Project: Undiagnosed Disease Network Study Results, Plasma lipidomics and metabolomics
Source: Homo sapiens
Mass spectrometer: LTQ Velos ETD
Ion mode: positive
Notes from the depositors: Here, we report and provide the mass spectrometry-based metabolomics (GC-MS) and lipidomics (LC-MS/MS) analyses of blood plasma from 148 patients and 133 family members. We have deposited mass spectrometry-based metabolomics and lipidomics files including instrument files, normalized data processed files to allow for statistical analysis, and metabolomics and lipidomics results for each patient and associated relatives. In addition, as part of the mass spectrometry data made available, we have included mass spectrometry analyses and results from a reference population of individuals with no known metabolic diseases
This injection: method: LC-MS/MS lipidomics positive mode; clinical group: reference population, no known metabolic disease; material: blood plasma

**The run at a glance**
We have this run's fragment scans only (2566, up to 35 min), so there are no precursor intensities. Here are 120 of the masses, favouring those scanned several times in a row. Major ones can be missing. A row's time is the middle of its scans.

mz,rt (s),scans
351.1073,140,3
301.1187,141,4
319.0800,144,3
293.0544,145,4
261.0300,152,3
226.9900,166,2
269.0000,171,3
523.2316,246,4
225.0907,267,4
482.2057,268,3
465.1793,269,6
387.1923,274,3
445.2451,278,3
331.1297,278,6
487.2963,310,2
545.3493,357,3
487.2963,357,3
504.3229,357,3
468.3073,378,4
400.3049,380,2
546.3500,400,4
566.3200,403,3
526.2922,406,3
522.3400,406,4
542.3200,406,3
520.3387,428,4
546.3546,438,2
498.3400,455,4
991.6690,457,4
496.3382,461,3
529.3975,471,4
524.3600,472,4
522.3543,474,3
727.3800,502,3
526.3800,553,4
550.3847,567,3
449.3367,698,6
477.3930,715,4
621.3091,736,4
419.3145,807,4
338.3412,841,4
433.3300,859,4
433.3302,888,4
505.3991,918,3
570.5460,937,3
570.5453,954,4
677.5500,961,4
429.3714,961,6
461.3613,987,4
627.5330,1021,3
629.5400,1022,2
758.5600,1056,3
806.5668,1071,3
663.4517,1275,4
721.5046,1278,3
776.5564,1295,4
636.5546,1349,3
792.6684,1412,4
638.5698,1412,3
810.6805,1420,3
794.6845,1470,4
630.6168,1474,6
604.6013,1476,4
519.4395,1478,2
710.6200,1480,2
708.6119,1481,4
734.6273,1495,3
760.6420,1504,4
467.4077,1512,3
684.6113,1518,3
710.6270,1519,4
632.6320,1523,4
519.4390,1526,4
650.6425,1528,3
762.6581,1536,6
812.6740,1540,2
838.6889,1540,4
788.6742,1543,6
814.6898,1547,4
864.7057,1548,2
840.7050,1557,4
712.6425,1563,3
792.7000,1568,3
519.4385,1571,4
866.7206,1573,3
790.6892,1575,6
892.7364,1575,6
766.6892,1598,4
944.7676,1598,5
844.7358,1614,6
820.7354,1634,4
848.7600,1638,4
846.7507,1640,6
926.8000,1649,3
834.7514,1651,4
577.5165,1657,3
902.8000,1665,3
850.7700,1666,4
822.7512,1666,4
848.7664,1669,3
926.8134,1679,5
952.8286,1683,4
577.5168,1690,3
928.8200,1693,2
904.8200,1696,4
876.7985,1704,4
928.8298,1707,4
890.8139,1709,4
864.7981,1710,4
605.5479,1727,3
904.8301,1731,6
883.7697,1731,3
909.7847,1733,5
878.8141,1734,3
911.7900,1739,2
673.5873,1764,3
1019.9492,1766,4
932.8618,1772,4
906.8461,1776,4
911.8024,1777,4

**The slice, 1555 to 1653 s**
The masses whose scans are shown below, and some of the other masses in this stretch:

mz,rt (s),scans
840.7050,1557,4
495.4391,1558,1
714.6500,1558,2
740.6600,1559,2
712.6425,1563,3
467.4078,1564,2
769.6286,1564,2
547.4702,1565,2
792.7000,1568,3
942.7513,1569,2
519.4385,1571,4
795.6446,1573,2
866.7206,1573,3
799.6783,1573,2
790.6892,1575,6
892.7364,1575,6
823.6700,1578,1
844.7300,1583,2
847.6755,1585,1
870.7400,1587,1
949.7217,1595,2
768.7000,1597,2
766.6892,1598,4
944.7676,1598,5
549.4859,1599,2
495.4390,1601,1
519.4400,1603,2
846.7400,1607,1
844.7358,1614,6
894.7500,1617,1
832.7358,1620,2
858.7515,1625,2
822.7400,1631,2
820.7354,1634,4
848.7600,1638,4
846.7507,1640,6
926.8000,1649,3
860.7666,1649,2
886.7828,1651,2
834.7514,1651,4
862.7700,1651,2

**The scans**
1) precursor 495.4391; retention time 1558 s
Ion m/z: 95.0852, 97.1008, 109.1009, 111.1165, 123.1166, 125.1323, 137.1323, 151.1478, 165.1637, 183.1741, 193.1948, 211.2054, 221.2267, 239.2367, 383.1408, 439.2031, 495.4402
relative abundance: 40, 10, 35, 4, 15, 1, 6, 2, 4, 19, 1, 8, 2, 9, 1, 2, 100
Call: Composition C31H59O4+; not identified further. (p = 0.98). Class: Glycerolipids.
Fragment ions: 95.0852 C7H11+ | 97.1008 C7H13+ | 109.1009 C8H13+ | 111.1165 C8H15+ | 123.1166 C9H15+ | 137.1323 C10H17+ | 165.1637 C12H21+ | 183.1741 C12H23O+ | 211.2054 C14H27O+ | 221.2267 C16H29+ | 239.2367 C16H31O+ | 495.4402 precursor

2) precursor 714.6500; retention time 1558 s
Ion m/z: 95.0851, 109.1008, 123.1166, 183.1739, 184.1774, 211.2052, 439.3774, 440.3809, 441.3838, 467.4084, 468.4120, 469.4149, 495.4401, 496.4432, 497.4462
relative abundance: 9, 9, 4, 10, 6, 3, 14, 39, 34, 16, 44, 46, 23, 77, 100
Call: Best ion formula, uncertain: C43H86NO6+. The selected precursor is its M+2 isotope peak.

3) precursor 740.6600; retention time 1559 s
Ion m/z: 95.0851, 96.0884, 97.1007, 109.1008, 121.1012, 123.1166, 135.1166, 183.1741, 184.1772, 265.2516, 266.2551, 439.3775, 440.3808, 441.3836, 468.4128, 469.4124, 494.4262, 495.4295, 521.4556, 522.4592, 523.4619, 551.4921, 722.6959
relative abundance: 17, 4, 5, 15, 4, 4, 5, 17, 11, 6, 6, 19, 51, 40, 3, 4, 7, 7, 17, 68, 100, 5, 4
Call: By mass alone: 109.1008 C8H13+, 97.1007 C7H13+, 95.0851 C7H11+.

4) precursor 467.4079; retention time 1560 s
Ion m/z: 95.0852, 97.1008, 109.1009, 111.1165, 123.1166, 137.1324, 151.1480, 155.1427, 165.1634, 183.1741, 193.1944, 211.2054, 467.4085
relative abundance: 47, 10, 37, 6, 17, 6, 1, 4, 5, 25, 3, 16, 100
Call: Best ion formula, uncertain: C29H55O4+. (p = 0.66). Class: Glycerolipids.
Fragment ions: 95.0852 C7H11+ | 97.1008 C7H13+ | 109.1009 C8H13+ | 111.1165 C8H15+ | 123.1166 C9H15+ | 137.1324 C10H17+ | 155.1427 C10H19O+ | 165.1634 C12H21+ | 183.1741 C12H23O+ | 193.1944 C14H25+ | 211.2054 C14H27O+ | 467.4085 precursor

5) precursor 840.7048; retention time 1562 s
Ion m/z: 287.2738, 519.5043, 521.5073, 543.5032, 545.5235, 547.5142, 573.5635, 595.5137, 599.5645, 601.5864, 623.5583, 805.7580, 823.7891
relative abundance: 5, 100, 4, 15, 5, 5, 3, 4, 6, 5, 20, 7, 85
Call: Best ion formula, uncertain: C53H94NO6+.

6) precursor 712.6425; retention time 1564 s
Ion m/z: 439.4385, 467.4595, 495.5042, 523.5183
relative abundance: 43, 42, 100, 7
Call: Best ion formula, uncertain: C43H86NO6+. This scan alone may not settle the call.

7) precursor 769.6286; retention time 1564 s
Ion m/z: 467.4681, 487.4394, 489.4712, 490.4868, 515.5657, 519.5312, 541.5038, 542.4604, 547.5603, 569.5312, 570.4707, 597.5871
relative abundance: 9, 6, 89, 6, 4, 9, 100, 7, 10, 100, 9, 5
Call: Composition C47H86NaO6+; not identified further. This scan alone may not settle the call.

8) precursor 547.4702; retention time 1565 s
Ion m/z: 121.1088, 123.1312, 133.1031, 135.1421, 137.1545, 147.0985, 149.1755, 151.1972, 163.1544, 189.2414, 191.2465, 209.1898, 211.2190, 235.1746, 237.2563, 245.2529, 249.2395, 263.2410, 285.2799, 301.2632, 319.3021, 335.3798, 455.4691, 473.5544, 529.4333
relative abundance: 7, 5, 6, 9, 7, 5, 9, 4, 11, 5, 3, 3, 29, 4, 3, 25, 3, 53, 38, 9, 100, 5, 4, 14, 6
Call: Composition C35H63O4+; not identified further. This scan alone may not settle the call.

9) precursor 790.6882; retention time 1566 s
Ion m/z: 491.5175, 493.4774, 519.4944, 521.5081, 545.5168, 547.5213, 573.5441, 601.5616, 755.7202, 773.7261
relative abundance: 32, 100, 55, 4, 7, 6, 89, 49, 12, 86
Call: Composition C49H92NO6+; not identified further. This scan alone may not settle the call.

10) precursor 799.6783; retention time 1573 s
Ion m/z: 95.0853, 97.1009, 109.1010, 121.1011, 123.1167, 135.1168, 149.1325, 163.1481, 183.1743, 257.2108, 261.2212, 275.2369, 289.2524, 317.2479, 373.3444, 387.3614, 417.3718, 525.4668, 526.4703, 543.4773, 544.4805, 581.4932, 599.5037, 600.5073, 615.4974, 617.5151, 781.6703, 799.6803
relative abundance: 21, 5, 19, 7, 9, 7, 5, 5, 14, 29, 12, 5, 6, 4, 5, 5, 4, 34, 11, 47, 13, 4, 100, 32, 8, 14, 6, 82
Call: Likely formula C51H90O6 ([M+H]+, ion C51H91O6+). (p = 0.92). Class: Glycerolipids.
Fragment ions: 95.0853 C7H11+ | 97.1009 C7H13+ | 109.1010 C8H13+ | 121.1011 C9H13+ | 123.1167 C9H15+ | 135.1168 C10H15+ | 149.1325 C11H17+ | 163.1481 C12H19+ | 183.1743 C12H23O+ | 257.2108 C15H29O3+ | 261.2212 C18H29O+ | 275.2369 C19H31O+ | 289.2524 C20H33O+ | 317.2479 C21H33O2+ | 373.3444 C26H45O+ | 387.3614 C27H47O+ | 417.3718 C28H49O2+ | 525.4668 C36H61O2+ | 543.4773 C36H63O3+ | 581.4932 C39H65O3+ | 599.5037 C39H67O4+ | 615.4974 C39H67O5+ | 617.5151 C39H69O5+ | 781.6703 C51H89O5+ (loss of H2O) | 799.6803 precursor

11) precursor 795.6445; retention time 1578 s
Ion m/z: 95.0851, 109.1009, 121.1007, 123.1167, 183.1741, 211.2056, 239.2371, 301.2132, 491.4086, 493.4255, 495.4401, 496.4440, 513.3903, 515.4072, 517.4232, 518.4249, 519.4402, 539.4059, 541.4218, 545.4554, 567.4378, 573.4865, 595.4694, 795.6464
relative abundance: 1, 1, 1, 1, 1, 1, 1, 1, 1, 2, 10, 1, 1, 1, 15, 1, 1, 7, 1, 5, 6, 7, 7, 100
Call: Likely formula C49H88O6 ([M+Na]+, ion C49H88NaO6+). (p = 0.97). Class: Glycerolipids.
Fragment ions: 95.0851 C7H11+ | 109.1009 C8H13+ | 121.1007 C9H13+ | 183.1741 C12H23O+ | 239.2371 C16H31O+ | 301.2132 C18H30NaO2+ | 493.4255 C31H57O4+ | 495.4401 C31H59O4+ | 513.3903 C31H54NaO4+ | 539.4059 C33H56NaO4+ | 541.4218 C33H58NaO4+ | 545.4554 C35H61O4+ | 567.4378 C35H60NaO4+ | 595.4694 C37H64NaO4+ | 795.6464 precursor

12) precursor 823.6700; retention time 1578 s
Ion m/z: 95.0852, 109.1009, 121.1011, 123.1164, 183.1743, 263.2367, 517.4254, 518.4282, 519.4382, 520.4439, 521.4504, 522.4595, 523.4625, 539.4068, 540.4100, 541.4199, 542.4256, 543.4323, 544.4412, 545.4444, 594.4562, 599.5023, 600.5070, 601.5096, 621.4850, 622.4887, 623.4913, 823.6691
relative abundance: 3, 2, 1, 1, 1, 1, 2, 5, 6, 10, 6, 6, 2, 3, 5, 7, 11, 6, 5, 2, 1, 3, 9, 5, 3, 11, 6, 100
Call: By mass alone: 123.1164 C9H15+, 121.1011 C9H13+, 109.1009 C8H13+, 95.0852 C7H11+.

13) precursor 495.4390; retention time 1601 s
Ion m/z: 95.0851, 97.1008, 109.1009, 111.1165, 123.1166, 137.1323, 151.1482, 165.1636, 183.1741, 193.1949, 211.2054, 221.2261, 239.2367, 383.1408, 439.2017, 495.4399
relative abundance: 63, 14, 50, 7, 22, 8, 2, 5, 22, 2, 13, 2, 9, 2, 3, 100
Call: Composition C31H59O4+; not identified further. (p = 0.98).
Fragment ions: 95.0851 C7H11+ | 97.1008 C7H13+ | 109.1009 C8H13+ | 111.1165 C8H15+ | 123.1166 C9H15+ | 137.1323 C10H17+ | 165.1636 C12H21+ | 183.1741 C12H23O+ | 211.2054 C14H27O+ | 239.2367 C16H31O+ | 495.4399 precursor

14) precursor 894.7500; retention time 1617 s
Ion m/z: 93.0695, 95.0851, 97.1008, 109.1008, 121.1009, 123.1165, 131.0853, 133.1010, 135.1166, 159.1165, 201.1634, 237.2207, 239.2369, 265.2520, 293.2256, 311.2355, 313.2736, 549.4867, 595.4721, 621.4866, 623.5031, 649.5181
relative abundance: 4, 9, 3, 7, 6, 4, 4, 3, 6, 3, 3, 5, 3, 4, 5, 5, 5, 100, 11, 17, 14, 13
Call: Lipid: TG 54:7 (C57H96O6, [M+NH4]+). Only the total of carbons and double bonds is known.
Fragment ions: 95.0851 C7H11+ | 109.1008 C8H13+ | 121.1009 C9H13+ | 123.1165 C9H15+ | 131.0853 C10H11+ | 135.1166 C10H15+ | 237.2207 C16H29O+ | 265.2520 C18H33O+ | 293.2256 C22H29+ | 311.2355 C22H31O+ | 313.2736 C19H37O3+ | 549.4867 C35H65O4+ | 595.4721 C39H63O4+ | 621.4866 C41H65O4+ | 623.5031 C41H67O4+ | 649.5181 C43H69O4+

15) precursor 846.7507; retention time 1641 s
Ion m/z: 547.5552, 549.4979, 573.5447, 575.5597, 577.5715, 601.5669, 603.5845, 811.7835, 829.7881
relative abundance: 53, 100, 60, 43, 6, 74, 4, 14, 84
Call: Best ion formula, uncertain: C53H100NO6+.

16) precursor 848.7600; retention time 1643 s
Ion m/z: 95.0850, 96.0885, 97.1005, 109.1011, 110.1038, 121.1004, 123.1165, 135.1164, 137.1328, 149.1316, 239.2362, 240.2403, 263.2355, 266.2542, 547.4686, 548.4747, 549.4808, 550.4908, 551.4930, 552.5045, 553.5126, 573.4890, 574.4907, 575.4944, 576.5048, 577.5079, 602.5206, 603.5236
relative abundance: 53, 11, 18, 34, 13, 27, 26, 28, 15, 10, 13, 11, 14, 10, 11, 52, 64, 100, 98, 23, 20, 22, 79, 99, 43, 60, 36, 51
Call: Best ion formula, uncertain: C53H100NO6+. The selected precursor is its M+2 isotope peak.

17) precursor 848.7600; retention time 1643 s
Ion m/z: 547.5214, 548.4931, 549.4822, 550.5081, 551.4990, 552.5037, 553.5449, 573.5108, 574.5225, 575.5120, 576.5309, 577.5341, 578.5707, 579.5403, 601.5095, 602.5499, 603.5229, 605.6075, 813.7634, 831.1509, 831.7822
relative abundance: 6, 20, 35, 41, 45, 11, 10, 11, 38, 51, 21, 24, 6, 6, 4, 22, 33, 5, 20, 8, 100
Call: Best ion formula, uncertain: C53H100NO6+. The selected precursor is its M+2 isotope peak.

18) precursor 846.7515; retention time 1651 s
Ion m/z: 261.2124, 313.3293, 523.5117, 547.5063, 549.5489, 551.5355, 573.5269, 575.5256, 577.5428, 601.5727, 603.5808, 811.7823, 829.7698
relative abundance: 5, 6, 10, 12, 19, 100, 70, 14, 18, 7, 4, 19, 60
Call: Composition C53H100NO6+; not identified further. This scan alone may not settle the call.

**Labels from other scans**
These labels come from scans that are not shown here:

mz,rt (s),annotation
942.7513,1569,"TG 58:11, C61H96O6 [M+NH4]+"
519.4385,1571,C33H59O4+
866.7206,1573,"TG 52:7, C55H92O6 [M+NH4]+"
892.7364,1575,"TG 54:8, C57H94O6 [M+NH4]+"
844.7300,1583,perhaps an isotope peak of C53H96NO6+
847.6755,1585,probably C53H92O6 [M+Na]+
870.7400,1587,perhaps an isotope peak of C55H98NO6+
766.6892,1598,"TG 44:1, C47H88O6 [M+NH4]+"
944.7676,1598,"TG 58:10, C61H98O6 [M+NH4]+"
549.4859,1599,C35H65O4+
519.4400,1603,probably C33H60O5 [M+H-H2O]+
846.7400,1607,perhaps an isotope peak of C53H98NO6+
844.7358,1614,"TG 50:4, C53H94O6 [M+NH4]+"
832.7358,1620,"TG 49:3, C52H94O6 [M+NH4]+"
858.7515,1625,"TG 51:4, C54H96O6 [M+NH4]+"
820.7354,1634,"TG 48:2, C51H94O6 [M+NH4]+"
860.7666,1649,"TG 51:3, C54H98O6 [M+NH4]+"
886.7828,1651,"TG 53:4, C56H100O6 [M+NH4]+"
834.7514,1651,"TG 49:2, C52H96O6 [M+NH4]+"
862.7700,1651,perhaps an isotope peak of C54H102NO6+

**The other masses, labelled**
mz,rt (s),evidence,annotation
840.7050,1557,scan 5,tentatively C53H94NO6+
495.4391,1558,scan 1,C31H59O4+
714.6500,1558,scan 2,perhaps an isotope peak of C43H86NO6+
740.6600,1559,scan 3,unlabelled
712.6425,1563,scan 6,tentatively C43H86NO6+
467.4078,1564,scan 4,tentatively C29H55O4+
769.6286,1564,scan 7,probably C47H86NaO6+
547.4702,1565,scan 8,probably C35H63O4+
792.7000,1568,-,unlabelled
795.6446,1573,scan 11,probably C49H88O6 [M+Na]+
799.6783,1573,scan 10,probably C51H90O6 [M+H]+
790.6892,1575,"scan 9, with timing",probably [M+NH4]+ of the molecule that gives 795.6446 (C49H88O6)
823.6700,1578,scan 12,unlabelled
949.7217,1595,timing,probably [M+Na]+ of the molecule that gives 944.7676 (TG 58:10)
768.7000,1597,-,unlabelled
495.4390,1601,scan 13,C31H59O4+
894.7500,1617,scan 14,"TG 54:7, C57H96O6 [M+NH4]+"
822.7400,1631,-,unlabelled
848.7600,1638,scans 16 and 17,perhaps an isotope peak of C53H100NO6+
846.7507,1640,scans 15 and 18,tentatively C53H100NO6+
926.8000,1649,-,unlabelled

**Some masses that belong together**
- At 1573 s, 2 masses probably come from one molecule, C49H88O6: 795.6446 [M+Na]+ and 790.6892 [M+NH4]+.
- At 1598 s, 2 masses probably come from one molecule, TG 58:10 (C61H98O6): 944.7676 [M+NH4]+ and 949.7217 [M+Na]+.